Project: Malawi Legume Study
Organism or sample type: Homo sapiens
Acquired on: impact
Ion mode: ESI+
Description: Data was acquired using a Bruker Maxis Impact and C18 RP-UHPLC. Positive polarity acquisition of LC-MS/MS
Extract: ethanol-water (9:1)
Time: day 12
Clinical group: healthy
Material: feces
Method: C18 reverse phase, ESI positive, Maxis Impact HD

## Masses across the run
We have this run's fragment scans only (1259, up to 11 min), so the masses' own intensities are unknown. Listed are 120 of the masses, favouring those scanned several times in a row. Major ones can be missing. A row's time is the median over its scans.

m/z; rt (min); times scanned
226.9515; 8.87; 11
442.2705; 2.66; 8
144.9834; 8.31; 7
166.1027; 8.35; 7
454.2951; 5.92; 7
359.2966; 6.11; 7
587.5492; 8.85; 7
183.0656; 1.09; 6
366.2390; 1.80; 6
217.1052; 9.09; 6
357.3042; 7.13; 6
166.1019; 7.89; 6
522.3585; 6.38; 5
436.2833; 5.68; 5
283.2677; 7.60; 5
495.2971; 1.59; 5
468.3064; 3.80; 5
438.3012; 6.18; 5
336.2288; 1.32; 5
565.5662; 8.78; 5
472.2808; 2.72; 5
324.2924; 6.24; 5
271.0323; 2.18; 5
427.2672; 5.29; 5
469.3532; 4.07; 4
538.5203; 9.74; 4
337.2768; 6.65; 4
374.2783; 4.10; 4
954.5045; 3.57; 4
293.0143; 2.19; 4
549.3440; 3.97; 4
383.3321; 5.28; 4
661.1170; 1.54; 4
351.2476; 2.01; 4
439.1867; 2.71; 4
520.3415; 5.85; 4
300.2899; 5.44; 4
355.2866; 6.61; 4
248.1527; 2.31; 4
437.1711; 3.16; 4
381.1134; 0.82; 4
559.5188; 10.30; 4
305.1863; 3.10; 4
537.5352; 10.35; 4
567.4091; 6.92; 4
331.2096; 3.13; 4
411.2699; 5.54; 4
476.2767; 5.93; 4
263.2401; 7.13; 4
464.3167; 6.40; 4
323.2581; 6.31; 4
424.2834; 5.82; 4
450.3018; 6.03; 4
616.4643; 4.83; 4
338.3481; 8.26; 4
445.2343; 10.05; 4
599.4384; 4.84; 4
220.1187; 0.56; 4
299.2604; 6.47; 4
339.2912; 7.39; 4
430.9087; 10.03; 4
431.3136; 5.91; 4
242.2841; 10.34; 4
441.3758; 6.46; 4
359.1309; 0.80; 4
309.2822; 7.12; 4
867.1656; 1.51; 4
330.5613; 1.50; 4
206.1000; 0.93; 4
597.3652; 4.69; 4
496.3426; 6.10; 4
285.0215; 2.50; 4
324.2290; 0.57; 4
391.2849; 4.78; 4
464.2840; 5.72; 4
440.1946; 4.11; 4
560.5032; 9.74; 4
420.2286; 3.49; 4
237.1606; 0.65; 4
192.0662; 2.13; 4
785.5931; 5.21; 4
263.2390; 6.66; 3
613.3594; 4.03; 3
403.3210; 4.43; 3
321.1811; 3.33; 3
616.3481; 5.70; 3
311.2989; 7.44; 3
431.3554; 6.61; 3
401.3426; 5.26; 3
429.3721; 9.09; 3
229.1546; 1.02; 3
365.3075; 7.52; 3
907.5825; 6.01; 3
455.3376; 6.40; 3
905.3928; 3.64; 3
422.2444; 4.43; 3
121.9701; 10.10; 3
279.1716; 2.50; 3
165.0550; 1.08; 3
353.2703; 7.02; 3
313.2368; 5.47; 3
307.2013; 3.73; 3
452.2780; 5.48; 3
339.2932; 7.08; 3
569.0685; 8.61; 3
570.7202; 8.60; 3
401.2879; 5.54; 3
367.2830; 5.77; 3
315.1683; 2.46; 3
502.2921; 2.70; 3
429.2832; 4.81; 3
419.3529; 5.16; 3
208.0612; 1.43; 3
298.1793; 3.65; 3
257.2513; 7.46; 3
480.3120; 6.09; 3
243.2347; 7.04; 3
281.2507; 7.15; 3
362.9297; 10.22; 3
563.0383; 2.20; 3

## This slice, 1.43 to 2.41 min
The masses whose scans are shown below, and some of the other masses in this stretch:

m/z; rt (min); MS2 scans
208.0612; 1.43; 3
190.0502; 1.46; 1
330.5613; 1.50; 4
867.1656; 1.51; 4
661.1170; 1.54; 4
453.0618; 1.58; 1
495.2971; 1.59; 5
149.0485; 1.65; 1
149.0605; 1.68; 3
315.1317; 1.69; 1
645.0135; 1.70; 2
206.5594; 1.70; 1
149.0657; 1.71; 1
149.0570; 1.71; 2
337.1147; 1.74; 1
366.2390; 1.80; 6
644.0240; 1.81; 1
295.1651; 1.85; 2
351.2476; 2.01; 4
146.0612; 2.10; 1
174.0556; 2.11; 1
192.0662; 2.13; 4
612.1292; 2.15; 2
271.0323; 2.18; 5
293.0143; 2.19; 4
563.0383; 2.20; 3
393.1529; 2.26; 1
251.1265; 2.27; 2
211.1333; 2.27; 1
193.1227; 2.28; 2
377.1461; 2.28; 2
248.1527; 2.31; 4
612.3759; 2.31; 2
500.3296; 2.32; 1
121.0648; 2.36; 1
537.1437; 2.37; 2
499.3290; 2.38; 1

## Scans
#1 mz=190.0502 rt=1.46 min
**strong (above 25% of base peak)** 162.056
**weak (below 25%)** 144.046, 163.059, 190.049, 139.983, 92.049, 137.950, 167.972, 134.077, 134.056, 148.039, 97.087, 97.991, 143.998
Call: Ion C10H8NO3+, likely [M+H]+ of C10H7NO3; structure open. A better scan would help confirm this.
Assigned peaks: 190.049 precursor; 162.056 C9H8NO2+ (CO lost); 148.039 C8H6NO2+ (C2H2O lost); 144.046 C9H6NO+ (CH2O2 lost); 92.049 C6H6N+ (C4H2O3 lost)
Candidates for C10H7NO3 [M+H]+, with the chance of each: 12% Kynurenic acid, O=C(O)c1cc(=O)c2ccccc2[nH]1; 88% something else

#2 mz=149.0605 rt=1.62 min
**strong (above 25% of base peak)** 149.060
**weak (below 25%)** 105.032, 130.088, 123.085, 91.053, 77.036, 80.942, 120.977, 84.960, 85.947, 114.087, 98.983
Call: Ion C9H9O2+, likely [M+H]+ of C9H8O2; structure open.

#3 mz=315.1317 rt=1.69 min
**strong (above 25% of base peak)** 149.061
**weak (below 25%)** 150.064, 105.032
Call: Ion C15H20N2NaO4+, likely [M+Na]+ of C15H20N2O4; structure open. This ion alone may not settle the call.
Assigned peaks: 149.061 C9H9O2+ (C6H11N2NaO2 lost)

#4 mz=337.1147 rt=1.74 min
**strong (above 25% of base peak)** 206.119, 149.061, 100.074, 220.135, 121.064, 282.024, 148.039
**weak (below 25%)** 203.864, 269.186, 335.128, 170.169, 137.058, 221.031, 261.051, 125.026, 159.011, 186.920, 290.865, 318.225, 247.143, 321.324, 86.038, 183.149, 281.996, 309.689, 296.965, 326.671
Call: Elutes with scan 3, and the two masses fit one molecule, C15H20N2O4, as [M+Na]+ there and [M+2Na-H]+ here. From this scan alone: Tentative formulas, best first: C14H17N4O6+, score 0.08. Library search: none.

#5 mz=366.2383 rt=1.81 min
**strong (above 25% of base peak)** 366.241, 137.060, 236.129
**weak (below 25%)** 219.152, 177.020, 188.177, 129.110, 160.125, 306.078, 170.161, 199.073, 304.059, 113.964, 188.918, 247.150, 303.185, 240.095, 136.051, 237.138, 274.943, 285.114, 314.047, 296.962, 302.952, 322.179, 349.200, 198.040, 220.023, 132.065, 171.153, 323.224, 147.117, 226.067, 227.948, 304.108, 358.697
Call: Ion C19H32N3O4+, likely [M+H]+ of C19H31N3O4; structure open. Class: Phenols. A better scan would help confirm this.
Assigned peaks: 366.241 precursor; 237.138 C16H17N2+; 236.129 C13H18NO3+ (C6H14N2O lost); 199.073 C8H11N2O4+ (C11H21N lost); 147.117 C11H15+; 137.060 C8H9O2+; 136.051 C6H6N3O+; 132.065 C5H10NO3+
Candidates for C19H31N3O4 [M+H]+, with the chance of each: 18% COc1cc(CCC(=O)NCCCNCCCCNC(C)=O)ccc1O (in silico); 82% something else

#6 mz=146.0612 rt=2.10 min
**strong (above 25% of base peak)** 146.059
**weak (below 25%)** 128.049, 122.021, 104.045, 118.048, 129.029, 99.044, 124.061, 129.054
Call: Ion formula C9H8NO+; adduct and structure open. May be an in-source fragment.

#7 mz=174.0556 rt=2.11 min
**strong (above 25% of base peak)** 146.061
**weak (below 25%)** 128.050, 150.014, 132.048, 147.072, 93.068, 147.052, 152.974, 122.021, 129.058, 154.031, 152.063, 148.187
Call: Tentative composition C10H8NO2+. A better scan would help confirm this.
Assigned peaks: 146.061 C9H8NO+ (CO lost); 128.050 C9H6N+ (CH2O2 lost)
Candidates, with the chance of each: 7% (2-oxo-2,3-dihydro-1H-indol-3-yl)acetic acid, O=C(O)CC1C(O)=Nc2ccccc21 as [M+H-H2O]+; 3% N-Phenylmaleimide, O=C1C=CC(=O)N1c1ccccc1 as [M+H]+; 90% something else

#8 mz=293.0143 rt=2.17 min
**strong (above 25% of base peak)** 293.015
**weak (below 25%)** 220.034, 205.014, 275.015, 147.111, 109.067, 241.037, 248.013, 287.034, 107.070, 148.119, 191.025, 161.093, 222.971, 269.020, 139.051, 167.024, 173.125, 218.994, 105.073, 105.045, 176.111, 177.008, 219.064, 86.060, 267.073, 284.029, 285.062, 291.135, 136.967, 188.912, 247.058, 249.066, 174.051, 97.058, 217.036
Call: Tentative composition C9H10N4NaO2S2+. A better scan would help confirm this.

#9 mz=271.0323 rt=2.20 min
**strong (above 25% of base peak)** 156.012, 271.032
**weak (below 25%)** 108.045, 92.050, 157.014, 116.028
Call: C9H10N4O2S2, seen as [M+H]+. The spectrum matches sulfamethizole, Cc1nnc(NS(=O)(=O)c2ccc(N)cc2)s1 (MSI level 2). Belongs to Benzenoids > Benzene and substituted derivatives.
Assigned peaks: 271.032 precursor; 156.012 C6H6NO2S+ (piece *S(=O)(=O)c1ccc(N)cc1); 116.028 C3H6N3S+ (C6H5NO2S lost); 108.045 C6H6NO+ (C3H5N3OS2 lost); 92.050 C6H6N+ (piece *c1ccc(N)cc1)

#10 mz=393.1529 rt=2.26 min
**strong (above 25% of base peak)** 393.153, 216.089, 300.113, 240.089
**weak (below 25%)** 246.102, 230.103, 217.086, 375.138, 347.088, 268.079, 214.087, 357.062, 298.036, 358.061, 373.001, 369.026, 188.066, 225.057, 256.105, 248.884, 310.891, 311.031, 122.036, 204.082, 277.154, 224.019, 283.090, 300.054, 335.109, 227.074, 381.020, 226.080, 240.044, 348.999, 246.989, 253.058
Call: Tentative composition C16H21N6O6+. A better scan would help confirm this.
Assigned peaks: 393.153 precursor; 335.109 C13H15N6O5+ (C3H6O lost); 253.058 C9H9N4O5+ (C7H12N2O lost); 240.089 C12H10N5O+ (C4H11NO5 lost); 224.019 C9H6NO6+ (C7H15N5 lost); 216.089 C10H10N5O+ (C6H11NO5 lost); 214.087 C13H12NO2+ (C3H9N5O4 lost); 188.066 C6H10N3O4+; 122.036 C5H4N3O+
Candidates for C16H20N6O6 [M+H]+, with the chance of each: 27% COC(=O)NC(C(=O)OC)C(O)Cc1c(C)nc2n(C)c3nc[nH]c3c(=O)n12; 73% something else

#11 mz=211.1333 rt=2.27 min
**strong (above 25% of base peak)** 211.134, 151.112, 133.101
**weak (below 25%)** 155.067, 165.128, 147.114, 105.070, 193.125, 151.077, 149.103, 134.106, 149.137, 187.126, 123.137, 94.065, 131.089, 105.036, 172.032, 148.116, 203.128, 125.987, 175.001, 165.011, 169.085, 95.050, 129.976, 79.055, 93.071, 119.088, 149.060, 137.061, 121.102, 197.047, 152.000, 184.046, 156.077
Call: Tentatively Jasmonic acid, CCC=CCC1C(=O)CCC1CC(=O)O or a related isomer (C12H18O3, [M+H]+).

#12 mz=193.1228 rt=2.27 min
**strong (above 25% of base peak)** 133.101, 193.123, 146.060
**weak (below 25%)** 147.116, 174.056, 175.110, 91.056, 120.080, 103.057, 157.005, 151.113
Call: Comes out with scan 11, and the two masses fit one molecule, C12H18O3, as [M+H]+ there and [M+H-H2O]+ here. That would make the ion C12H17O2+.
Assigned peaks: 193.123 precursor; 151.113 C10H15O+ (C2H2O lost); 147.116 C11H15+ (CH2O2 lost); 133.101 C10H13+ (C2H4O2 lost)
Candidates for C12H16O2 [M+H]+, with the chance of each: 21% 8-tricyclo[5.2.1.02,6]dec-4-enyl acetate, CC(=O)OC1CC2CC1C1C=CCC21; 7% CC(=O)OC1CC2CC1C1CC=CC21; 3% CC(=O)OC(C)C#CC1=CCCCC1; 69% something else

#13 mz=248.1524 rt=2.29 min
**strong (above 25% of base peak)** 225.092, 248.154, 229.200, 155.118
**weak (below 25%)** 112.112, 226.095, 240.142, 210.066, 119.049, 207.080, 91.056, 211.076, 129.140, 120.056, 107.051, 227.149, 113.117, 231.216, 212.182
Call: Small ions: 129.140 C7H17N2+, 112.112 C7H14N+. No confident formula. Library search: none.

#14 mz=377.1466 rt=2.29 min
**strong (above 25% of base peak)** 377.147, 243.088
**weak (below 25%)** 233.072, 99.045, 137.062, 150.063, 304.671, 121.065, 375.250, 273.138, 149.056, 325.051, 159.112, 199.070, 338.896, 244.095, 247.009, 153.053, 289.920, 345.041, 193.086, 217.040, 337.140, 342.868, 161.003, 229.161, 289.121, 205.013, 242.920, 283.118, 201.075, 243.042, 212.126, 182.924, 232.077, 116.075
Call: [M+H]+ of C17H20N4O6; best candidate, uncertain: Riboflavin, Cc1cc2nc3c(=O)[nH]c(=O)nc-3n(CC(O)C(O)C(O)CO)c2cc1C. Class: Pteridines and derivatives.
Assigned peaks: 377.147 precursor; 337.140 C16H21N2O6+ (CN2 lost); 289.121 C15H17N2O4+ (C2H4N2O2 lost); 243.042 C12H7N2O4+ (C5H14N2O2 lost); 233.072 C15H9N2O+; 232.077 C16H10NO+; 201.075 C9H13O5+ (C8H8N4O lost); 199.070 C8H11N2O4+ (C9H10N2O2 lost); 193.086 C11H13O3+ (C6H8N4O3 lost); 149.056 C4H9N2O4+; 121.065 C8H9O+; 99.045 C5H7O2+
Candidates for C17H20N4O6 [M+H]+, with the chance of each: 56% Riboflavin, Cc1cc2nc3c(=O)[nH]c(=O)nc-3n(CC(O)C(O)C(O)CO)c2cc1C; 7% Cc1ccc2c(nc3c(=O)[nH]c(=O)nc-3n2CC(O)C(O)C(O)CO)c1C; 37% something else

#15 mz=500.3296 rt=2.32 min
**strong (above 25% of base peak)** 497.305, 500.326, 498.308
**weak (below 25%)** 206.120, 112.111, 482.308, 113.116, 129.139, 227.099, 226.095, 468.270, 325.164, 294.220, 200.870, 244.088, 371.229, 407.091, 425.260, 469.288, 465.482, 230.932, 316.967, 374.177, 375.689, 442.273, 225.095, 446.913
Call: Small ions: 129.139 C7H17N2+, 112.111 C7H14N+. No confident formula. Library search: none.

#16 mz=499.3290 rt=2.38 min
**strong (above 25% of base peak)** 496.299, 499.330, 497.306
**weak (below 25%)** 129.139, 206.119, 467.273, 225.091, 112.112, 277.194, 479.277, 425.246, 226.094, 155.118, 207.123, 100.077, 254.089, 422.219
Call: Tentative composition C28H43N4O4+. A better scan would help confirm this.

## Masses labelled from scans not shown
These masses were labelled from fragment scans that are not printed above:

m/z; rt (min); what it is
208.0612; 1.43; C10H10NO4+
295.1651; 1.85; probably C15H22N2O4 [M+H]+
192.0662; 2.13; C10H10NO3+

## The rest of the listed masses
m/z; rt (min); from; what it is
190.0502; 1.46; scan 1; probably C10H7NO3 [M+H]+
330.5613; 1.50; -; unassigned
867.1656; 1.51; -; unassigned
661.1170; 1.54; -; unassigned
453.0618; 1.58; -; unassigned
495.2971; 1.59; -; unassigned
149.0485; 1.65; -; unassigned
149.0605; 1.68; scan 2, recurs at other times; probably C9H8O2 [M+H]+ (perhaps background, or a peak's tail)
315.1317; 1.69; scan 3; probably C15H20N2O4 [M+Na]+
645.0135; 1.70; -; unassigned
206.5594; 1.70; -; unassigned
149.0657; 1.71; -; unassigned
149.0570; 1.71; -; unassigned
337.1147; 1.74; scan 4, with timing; probably [M+2Na-H]+ of the molecule that gives 315.1317 (C15H20N2O4)
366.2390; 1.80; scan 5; probably C19H31N3O4 [M+H]+
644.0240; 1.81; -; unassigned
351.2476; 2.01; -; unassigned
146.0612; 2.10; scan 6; probably C9H8NO+
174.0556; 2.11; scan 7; tentatively C10H8NO2+
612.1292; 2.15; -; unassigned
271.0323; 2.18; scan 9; putatively sulfamethizole, C9H10N4O2S2 [M+H]+, often an added standard
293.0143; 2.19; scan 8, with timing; probably [M+Na]+ of the molecule that gives 271.0323 (putatively sulfamethizole), often an added standard
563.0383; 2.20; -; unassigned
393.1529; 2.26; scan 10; tentatively C16H21N6O6+
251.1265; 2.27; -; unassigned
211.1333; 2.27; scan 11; tentatively Jasmonic acid or an isomer, C12H18O3 [M+H]+
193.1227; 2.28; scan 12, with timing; probably [M+H-H2O]+ of the molecule that gives 211.1333 (tentatively Jasmonic acid or an isomer)
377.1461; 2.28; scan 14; tentatively Riboflavin, C17H20N4O6 [M+H]+
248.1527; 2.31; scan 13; unassigned
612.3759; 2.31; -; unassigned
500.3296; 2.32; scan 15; unassigned
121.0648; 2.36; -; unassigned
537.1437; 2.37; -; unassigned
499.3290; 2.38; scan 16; tentatively C28H43N4O4+

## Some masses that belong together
- At 1.69 min, 2 masses probably come from one molecule, C15H20N2O4: 315.1317 [M+Na]+ and 337.1147 [M+2Na-H]+.
- At 2.18 min, 2 masses probably come from one molecule, putatively sulfamethizole (C9H10N4O2S2), often an added standard: 271.0323 [M+H]+ and 293.0143 [M+Na]+.
- At 2.27 min, 2 masses probably come from one molecule, tentatively Jasmonic acid or an isomer (C12H18O3): 211.1333 [M+H]+ and 193.1227 [M+H-H2O]+.